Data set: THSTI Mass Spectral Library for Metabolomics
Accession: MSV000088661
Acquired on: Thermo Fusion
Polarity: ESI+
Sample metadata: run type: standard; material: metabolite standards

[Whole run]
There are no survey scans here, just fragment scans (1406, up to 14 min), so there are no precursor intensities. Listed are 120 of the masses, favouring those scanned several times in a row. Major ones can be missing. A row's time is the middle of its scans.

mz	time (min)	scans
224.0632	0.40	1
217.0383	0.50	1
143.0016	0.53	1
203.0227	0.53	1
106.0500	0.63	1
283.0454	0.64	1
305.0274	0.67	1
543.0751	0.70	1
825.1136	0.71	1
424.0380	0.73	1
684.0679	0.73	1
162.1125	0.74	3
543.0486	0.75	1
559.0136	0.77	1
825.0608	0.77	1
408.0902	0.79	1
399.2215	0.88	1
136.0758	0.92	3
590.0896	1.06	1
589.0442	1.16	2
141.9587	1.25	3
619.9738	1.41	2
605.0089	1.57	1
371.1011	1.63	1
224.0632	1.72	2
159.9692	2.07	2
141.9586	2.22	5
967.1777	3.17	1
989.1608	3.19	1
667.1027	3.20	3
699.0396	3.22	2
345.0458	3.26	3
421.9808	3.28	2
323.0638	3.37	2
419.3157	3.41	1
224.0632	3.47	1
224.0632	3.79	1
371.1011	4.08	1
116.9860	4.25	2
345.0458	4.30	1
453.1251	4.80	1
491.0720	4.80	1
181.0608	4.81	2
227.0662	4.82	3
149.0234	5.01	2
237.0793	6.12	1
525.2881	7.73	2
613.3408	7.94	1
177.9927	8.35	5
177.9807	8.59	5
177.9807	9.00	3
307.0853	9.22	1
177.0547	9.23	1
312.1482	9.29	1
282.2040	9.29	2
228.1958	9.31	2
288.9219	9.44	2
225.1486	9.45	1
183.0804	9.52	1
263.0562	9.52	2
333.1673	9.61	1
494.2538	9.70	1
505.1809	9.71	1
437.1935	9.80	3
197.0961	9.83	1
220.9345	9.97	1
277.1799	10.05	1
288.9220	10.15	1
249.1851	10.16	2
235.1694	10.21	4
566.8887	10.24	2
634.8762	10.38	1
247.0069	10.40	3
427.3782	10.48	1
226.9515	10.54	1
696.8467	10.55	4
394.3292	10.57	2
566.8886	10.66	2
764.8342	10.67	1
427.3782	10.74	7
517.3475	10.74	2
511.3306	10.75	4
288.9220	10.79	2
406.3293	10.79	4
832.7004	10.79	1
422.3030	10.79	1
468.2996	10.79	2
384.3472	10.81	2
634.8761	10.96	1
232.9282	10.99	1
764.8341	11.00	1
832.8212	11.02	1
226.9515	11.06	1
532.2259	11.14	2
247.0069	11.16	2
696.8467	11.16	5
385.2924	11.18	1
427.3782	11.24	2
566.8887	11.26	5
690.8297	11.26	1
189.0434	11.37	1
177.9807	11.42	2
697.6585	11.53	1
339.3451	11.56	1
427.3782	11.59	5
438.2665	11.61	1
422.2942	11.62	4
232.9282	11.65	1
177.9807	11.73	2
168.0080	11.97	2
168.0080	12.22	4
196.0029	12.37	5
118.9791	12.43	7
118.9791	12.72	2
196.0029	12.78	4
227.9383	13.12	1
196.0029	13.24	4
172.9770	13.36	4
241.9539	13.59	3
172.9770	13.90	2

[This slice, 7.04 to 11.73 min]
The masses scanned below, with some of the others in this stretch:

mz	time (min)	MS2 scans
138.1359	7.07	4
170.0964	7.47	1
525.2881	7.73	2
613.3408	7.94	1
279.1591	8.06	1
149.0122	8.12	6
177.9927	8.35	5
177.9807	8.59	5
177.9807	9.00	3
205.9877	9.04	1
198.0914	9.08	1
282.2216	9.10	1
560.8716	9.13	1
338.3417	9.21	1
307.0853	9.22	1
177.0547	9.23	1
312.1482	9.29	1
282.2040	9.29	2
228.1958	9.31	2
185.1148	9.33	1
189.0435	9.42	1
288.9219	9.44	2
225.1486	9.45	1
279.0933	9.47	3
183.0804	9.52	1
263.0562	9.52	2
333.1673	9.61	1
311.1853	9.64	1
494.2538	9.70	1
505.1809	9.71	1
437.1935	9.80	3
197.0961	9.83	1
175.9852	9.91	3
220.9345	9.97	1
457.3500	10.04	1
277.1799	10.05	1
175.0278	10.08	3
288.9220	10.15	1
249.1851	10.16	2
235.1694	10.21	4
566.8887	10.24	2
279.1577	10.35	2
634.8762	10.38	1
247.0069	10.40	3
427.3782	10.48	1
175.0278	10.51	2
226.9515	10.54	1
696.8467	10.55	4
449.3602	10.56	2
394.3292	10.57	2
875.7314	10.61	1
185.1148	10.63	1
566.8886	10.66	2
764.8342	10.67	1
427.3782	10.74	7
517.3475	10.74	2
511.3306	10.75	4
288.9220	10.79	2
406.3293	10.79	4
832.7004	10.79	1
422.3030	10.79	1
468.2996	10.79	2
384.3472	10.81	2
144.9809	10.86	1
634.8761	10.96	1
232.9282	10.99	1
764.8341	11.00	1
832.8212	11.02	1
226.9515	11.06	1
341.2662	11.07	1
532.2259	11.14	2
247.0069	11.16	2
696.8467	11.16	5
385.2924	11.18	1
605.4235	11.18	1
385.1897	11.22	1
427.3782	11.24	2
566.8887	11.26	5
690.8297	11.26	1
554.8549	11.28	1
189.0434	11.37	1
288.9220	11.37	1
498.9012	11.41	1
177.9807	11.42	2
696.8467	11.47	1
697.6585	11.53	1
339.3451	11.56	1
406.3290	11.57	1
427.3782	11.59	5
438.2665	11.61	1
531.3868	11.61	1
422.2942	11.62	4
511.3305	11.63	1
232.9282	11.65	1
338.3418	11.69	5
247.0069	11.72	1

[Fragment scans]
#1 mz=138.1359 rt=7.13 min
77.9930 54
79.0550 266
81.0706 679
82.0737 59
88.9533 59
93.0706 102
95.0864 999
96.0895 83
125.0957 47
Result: No confident formula. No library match.

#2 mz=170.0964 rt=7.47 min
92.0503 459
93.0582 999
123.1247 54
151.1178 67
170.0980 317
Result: Composition C12H12N+; not identified further. Likely class: Benzene and substituted derivatives.
Peak formulas, by exact mass: 170.0980: precursor; 93.0582: C6H7N+•; 92.0503: C6H6N+ loss of C6H6

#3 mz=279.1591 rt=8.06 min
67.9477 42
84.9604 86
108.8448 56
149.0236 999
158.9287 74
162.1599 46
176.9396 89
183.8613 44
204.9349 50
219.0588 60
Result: Ion C16H23O4+, likely [M+H]+ of C16H22O4; structure open. Likely class: Benzene and substituted derivatives.
Peak formulas, by exact mass: 149.0236: C8H5O3+ loss of C8H18O

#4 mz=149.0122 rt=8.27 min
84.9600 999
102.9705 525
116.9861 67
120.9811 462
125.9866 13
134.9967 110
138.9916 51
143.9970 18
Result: Reads as inorganic or metal-containing ion.

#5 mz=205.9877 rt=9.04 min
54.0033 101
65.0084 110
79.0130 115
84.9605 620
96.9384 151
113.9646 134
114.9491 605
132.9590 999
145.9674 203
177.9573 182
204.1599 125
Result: Reads as inorganic or metal-containing ion.

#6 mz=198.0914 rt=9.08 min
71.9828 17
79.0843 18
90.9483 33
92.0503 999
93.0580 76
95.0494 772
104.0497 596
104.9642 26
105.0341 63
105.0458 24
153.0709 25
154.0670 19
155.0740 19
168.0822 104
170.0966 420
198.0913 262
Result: Composition C13H12NO+; not identified further.
Peak formulas, by exact mass: 198.0913: precursor; 170.0966: C12H12N+ loss of CO; 168.0822: C12H10N+ loss of CH2O; 105.0341: C7H5O+ loss of C6H7N; 104.0497: C7H6N+ loss of C6H6O; 95.0494: C6H7O+ loss of C7H5N; 92.0503: C6H6N+ loss of C7H6O

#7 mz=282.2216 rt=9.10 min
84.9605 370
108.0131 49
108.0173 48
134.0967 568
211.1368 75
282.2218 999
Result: Composition C20H28N+; not identified further.
Peak formulas, by exact mass: 282.2218: precursor; 211.1368: C15H17N+•; 134.0967: C9H12N+ loss of C11H16

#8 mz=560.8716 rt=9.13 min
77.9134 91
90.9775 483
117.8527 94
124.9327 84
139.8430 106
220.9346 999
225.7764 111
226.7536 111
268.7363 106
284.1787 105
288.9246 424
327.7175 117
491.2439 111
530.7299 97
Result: Reads as inorganic or metal-containing ion.

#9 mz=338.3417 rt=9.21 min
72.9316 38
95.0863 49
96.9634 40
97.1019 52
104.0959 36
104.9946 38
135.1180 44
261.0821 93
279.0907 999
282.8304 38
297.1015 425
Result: Best ion formula, uncertain: C22H44NO+. This spectrum alone may not be enough to confirm it. Some main peaks are unassigned, so the spectrum may be mixed.

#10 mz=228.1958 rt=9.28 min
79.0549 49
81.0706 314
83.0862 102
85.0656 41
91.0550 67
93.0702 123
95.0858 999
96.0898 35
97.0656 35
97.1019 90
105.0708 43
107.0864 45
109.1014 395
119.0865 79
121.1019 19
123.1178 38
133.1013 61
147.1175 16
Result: Composition C13H26NO2+; not identified further.
Peak formulas, by exact mass: 133.1013: C10H13+; 119.0865: C9H11+; 109.1014: C8H13+ loss of C5H13NO2; 107.0864: C8H11+; 105.0708: C8H9+; 97.1019: C7H13+ loss of C6H13NO2; 95.0858: C7H11+ loss of C6H15NO2; 93.0702: C7H9+; 91.0550: C7H7+; 85.0656: C5H9O+ loss of C8H17NO; 83.0862: C6H11+ loss of C7H15NO2; 81.0706: C6H9+ loss of C7H17NO2; 79.0549: C6H7+

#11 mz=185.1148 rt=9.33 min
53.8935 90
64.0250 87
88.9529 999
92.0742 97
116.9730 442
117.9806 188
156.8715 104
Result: Reads as inorganic or metal-containing ion.

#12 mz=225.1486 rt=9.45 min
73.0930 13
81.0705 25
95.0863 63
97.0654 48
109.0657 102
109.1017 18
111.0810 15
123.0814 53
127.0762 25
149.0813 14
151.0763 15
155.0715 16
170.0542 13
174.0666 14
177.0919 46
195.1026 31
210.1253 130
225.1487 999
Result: Ion C13H21O3+, likely [M+H]+ of C13H20O3; structure open. Likely class: Pyrans.
Peak formulas, by exact mass: 225.1487: precursor; 210.1253: C12H18O3+•; 195.1026: C11H15O3+ loss of C2H6; 177.0919: C11H13O2+; 155.0715: C8H11O3+ loss of C5H10; 151.0763: C9H11O2+ loss of C4H10O; 127.0762: C7H11O2+ loss of C6H10O; 123.0814: C8H11O+ loss of C5H10O2; 111.0810: C7H11O+ loss of C6H10O2; 109.1017: C8H13+ loss of C5H8O3; 109.0657: C7H9O+ loss of C6H12O2; 97.0654: C6H9O+ loss of C7H12O2; 95.0863: C7H11+ loss of C6H10O3; 81.0705: C6H9+ loss of C7H12O3

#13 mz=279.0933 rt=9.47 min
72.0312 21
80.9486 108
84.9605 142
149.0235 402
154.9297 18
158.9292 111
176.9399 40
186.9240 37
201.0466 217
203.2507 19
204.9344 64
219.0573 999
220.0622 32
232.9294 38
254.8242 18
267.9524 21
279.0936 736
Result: Composition C18H16OP+; not identified further. Some main peaks are unassigned, so the spectrum may be mixed.

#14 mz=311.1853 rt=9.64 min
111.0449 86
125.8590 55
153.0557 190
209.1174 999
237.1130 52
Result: Best ion formula, uncertain: C17H27O5+.
Peak formulas, by exact mass: 237.1130: C13H17O4+ loss of C4H10O; 209.1174: C12H17O3+ loss of C5H10O2; 153.0557: C8H9O3+ loss of C9H18O2; 111.0449: C6H7O2+

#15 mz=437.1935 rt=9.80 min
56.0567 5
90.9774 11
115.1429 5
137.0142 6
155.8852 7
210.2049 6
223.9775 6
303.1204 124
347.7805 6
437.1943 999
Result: Best ion formula, uncertain: C24H30NaO6+.
Peak formulas, by exact mass: 437.1943: precursor; 303.1204: C15H20NaO5+ loss of C9H10O

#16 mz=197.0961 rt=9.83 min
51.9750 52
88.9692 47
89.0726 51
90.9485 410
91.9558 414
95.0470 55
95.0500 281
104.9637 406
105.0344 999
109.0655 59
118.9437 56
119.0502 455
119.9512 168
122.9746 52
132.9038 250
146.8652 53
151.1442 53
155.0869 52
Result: Ion C14H13O+, likely [M+H]+ of C14H12O; structure open. Likely class: Benzene and substituted derivatives.
Peak formulas, by exact mass: 155.0869: C12H11+ loss of C2H2O; 119.0502: C8H7O+ loss of C6H6; 109.0655: C7H9O+ loss of C7H4; 105.0344: C7H5O+ loss of C7H8; 95.0500: C6H7O+ loss of C8H6

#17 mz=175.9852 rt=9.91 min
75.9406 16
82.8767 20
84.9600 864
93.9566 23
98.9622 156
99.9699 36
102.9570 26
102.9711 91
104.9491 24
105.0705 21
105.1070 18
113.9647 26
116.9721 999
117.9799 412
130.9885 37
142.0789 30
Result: Reads as inorganic or metal-containing ion.

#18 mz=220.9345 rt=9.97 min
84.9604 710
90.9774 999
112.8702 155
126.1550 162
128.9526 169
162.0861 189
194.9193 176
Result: Reads as inorganic or metal-containing ion.

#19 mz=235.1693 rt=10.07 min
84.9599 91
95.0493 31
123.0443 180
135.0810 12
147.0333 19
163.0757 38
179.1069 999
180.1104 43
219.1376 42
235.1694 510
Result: Likely 3,5-Ditert-butyl-4-hydroxybenzaldehyde, CC(C)(C)c1cc(C=O)cc(C(C)(C)C)c1O or a close isomer (C15H22O2, [M+H]+).
Peak formulas, by exact mass: 235.1694: precursor; 219.1376: C14H19O2+ loss of CH4; 179.1069: C11H15O2+ loss of C4H8; 123.0443: C7H7O2+ loss of C8H16
Candidates for C15H22O2 [M+H]+, with the chance of each: 3,5-Ditert-butyl-4-hydroxybenzaldehyde, CC(C)(C)c1cc(C=O)cc(C(C)(C)C)c1O, p=0.45; 3,5-Di-tert-butylsalicylaldehyde, CC(C)(C)c1cc(C=O)c(O)c(C(C)(C)C)c1, p=0.05; something else, p=0.50

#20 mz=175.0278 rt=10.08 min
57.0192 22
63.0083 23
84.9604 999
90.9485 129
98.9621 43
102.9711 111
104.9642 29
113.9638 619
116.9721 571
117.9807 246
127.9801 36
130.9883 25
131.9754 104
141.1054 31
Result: Reads as inorganic or metal-containing ion.

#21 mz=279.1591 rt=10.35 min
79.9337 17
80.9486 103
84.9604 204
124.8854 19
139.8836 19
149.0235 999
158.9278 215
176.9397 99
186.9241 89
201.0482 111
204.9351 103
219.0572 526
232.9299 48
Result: Ion C16H23O4+, likely [M+H]+ of C16H22O4; structure open.

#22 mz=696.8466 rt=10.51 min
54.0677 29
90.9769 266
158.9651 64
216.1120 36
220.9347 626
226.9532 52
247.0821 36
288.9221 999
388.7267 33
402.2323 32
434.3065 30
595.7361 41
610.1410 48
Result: Reads as inorganic or metal-containing ion.

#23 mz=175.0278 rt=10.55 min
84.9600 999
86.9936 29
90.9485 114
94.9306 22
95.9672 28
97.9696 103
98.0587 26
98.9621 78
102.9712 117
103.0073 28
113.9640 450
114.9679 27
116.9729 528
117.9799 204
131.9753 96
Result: Reads as inorganic or metal-containing ion.

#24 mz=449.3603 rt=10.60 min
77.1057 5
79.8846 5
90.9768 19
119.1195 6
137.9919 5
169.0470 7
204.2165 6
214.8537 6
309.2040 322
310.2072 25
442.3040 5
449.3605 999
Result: Ion C26H50NaO4+, likely [M+Na]+ of C26H50O4; structure open. Likely class: Fatty Acyls.
Peak formulas, by exact mass: 449.3605: precursor; 309.2040: C16H30NaO4+ loss of C10H20
Candidates for C26H50O4 [M+Na]+, with the chance of each: bis(8-methylnonyl) hexanedioate, CC(C)CCCCCCCOC(=O)CCCCC(=O)OCCCCCCCC(C)C, p=0.24; bis(2-propylheptyl) hexanedioate, CCCCCC(CCC)COC(=O)CCCCC(=O)OCC(CCC)CCCCC, p=0.13; bis(2-ethyloctyl) hexanedioate, CCCCCCC(CC)COC(=O)CCCCC(=O)OCC(CC)CCCCCC, p=0.05; bis(5-methyl-2-propan-2-ylhexyl) hexanedioate, CC(C)CCC(COC(=O)CCCCC(=O)OCC(CCC(C)C)C(C)C)C(C)C, p=0.04; something else, p=0.54

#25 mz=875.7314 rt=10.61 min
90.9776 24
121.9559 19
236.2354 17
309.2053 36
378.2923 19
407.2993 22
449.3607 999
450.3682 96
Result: Composition C52H100NaO8+; not identified further.
Peak formulas, by exact mass: 449.3607: C26H50NaO4+

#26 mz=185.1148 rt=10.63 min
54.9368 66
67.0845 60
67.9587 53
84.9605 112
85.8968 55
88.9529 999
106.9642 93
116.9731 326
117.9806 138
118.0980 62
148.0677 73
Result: Reads as inorganic or metal-containing ion.

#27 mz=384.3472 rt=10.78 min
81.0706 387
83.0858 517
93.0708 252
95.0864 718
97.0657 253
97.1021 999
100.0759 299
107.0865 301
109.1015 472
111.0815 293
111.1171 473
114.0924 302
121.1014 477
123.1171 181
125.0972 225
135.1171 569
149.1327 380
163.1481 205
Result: Ion C23H46NO3+, likely [M+H]+ of C23H45NO3; structure open. Likely class: Fatty Acyls.
Peak formulas, by exact mass: 163.1481: C12H19+; 149.1327: C11H17+; 135.1171: C10H15+; 125.0972: C8H13O+; 123.1171: C9H15+; 121.1014: C9H13+; 114.0924: C6H12NO+; 111.1171: C8H15+; 111.0815: C7H11O+; 109.1015: C8H13+; 107.0865: C8H11+; 100.0759: C5H10NO+; 97.1021: C7H13+; 97.0657: C6H9O+; 95.0864: C7H11+; 93.0708: C7H9+; 83.0858: C6H11+; 81.0706: C6H9+
Candidates for C23H45NO3 [M+H]+, with the chance of each: 23-amino-23-oxotricosanoic acid, NC(=O)CCCCCCCCCCCCCCCCCCCCCC(=O)O, p=0.13; something else, p=0.87

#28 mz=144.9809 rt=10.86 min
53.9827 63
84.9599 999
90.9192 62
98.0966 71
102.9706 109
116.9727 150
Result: Reads as inorganic or metal-containing ion.

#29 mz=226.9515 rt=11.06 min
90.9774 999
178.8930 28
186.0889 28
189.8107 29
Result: Reads as salt cluster ion.

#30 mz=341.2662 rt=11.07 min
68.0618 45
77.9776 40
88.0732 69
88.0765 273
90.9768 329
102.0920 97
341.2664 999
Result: Low-mass fragments fit 102.0920 C5H12NO+, 88.0765 C4H10NO+. No confident formula. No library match.

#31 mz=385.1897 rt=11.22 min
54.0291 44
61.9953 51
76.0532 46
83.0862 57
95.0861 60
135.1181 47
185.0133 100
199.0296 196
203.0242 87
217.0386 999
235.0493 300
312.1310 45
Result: Low-mass fragments fit 95.0861 C7H11+, 83.0862 C6H11+. No confident formula. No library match.

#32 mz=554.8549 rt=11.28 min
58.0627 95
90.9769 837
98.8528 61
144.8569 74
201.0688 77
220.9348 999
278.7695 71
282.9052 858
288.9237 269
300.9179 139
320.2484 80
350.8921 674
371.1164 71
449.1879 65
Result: Reads as inorganic or metal-containing ion.

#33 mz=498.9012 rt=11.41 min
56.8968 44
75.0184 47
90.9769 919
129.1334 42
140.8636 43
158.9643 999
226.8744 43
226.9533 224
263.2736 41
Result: Reads as salt cluster ion.

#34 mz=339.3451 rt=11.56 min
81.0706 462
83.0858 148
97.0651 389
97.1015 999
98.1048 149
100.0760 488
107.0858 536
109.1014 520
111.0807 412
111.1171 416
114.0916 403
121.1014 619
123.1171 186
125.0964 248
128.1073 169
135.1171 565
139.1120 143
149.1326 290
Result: Tentatively the lipid FA 22:1 amide (C22H43NO, [M+H]+). What was isolated is the M+1 isotope of that ion.

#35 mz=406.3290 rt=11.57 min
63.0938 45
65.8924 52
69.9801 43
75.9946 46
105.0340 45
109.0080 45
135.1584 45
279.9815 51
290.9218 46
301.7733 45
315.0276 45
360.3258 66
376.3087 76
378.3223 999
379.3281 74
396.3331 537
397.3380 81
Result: Composition C23H45NNaO3+; not identified further. Another ion of the same compound would help confirm this. Some main peaks are unassigned, so the spectrum may be mixed.

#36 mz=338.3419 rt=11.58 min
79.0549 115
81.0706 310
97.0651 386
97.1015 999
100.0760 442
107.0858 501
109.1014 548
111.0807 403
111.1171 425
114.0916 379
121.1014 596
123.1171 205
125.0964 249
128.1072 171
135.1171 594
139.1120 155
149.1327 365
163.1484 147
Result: C22H43NO, [M+H]+: FA 22:1 amide or an isomer (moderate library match). (fatty acid amide).
Peak formulas, by exact mass: 163.1484: C12H19+; 149.1327: C11H17+; 139.1120: C9H15O+ loss of C13H29N; 135.1171: C10H15+; 128.1072: C7H14NO+; 125.0964: C8H13O+; 123.1171: C9H15+; 121.1014: C9H13+; 114.0916: C6H12NO+; 111.0807: C7H11O+; 109.1014: C8H13+; 107.0858: C8H11+; 100.0760: C5H10NO+; 97.1015: C7H13+

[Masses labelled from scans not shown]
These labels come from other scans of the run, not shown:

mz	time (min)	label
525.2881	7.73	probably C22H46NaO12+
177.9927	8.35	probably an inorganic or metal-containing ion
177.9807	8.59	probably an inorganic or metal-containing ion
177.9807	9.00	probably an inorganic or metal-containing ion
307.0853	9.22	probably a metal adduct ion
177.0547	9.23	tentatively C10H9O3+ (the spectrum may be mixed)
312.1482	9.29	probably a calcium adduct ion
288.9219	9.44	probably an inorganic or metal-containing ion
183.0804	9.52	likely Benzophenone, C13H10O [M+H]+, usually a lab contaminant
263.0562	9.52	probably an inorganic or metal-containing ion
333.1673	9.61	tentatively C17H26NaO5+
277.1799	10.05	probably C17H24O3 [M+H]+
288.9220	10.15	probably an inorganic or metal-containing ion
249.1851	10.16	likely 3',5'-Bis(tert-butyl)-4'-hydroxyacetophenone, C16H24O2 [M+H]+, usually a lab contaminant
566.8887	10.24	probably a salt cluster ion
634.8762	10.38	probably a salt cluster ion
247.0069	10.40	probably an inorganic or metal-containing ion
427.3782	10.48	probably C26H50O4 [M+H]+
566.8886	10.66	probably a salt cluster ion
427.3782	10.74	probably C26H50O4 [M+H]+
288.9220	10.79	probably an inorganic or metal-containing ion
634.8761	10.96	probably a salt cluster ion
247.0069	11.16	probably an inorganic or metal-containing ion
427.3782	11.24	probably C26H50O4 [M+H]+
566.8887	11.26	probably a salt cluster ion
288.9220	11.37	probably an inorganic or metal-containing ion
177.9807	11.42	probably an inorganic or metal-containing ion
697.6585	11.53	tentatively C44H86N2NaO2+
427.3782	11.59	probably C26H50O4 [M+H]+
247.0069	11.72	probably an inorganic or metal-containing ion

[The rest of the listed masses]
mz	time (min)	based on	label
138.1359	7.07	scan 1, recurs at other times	no label (perhaps background, or a peak's tail)
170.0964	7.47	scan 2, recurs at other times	C12H12N+ (perhaps background, or a peak's tail)
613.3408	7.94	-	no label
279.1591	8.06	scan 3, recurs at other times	probably C16H22O4 [M+H]+ (perhaps background, or a peak's tail)
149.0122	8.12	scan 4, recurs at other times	probably an inorganic or metal-containing ion (perhaps background, or a peak's tail)
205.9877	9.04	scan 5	probably an inorganic or metal-containing ion
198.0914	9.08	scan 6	C13H12NO+
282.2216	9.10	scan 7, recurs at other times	C20H28N+ (perhaps background, or a peak's tail)
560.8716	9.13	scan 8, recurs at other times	probably an inorganic or metal-containing ion (perhaps background, or a peak's tail)
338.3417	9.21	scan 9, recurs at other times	tentatively C22H44NO+ (the spectrum may be mixed) (perhaps background, or a peak's tail)
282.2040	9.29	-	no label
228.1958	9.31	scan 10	C13H26NO2+
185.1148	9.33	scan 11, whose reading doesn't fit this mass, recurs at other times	no label (perhaps background, or a peak's tail)
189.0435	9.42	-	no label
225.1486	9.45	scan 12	probably C13H20O3 [M+H]+
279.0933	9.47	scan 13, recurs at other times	probably C18H16OP+ (the spectrum may be mixed) (perhaps background, or a peak's tail)
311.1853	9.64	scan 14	tentatively C17H27O5+
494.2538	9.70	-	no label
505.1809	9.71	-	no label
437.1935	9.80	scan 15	tentatively C24H30NaO6+
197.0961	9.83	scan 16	probably C14H12O [M+H]+
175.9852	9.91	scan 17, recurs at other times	probably an inorganic or metal-containing ion (perhaps background, or a peak's tail)
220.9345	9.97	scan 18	probably an inorganic or metal-containing ion
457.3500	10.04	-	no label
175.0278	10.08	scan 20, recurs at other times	probably an inorganic or metal-containing ion (perhaps background, or a peak's tail)
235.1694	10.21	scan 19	likely 3,5-Ditert-butyl-4-hydroxybenzaldehyde or an isomer, C15H22O2 [M+H]+, usually a lab contaminant
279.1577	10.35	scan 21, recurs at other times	probably C16H22O4 [M+H]+ (perhaps background, or a peak's tail)
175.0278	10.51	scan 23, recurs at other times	probably an inorganic or metal-containing ion (perhaps background, or a peak's tail)
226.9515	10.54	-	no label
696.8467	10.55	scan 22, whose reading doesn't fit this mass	no label
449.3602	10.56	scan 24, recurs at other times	probably C26H50O4 [M+Na]+ (perhaps background, or a peak's tail)
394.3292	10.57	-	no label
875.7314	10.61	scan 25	C52H100NaO8+
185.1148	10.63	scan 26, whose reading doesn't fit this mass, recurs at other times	no label (perhaps background, or a peak's tail)
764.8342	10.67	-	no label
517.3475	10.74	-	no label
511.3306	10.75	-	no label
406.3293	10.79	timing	probably [M+Na]+ of the molecule that gives 384.3472 (C23H45NO3)
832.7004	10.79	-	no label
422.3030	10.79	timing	probably [M+K]+ of the molecule that gives 384.3472 (C23H45NO3)
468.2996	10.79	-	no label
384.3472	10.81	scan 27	probably C23H45NO3 [M+H]+
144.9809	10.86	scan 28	probably an inorganic or metal-containing ion
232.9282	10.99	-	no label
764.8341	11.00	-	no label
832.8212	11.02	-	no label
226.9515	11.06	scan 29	probably a salt cluster ion
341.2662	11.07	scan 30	no label
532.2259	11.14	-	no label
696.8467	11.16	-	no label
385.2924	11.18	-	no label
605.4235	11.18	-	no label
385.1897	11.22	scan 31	no label
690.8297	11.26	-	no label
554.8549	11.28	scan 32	probably an inorganic or metal-containing ion
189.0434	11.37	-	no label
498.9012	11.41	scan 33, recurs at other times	probably a salt cluster ion (perhaps background, or a peak's tail)
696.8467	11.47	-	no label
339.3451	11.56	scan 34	perhaps an isotope peak of C22H44NO+
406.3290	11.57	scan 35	probably C23H45NNaO3+ (the spectrum may be mixed)
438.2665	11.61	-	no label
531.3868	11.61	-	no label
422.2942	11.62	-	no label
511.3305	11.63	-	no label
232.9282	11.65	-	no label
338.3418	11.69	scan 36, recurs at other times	tentatively FA 22:1 amide or an isomer, C22H43NO [M+H]+, usually a lab contaminant (perhaps background, or a peak's tail)

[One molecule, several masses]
- At 10.81 min, 3 masses probably come from one molecule, C23H45NO3: 384.3472 [M+H]+, 406.3293 [M+Na]+ and 422.3030 [M+K]+.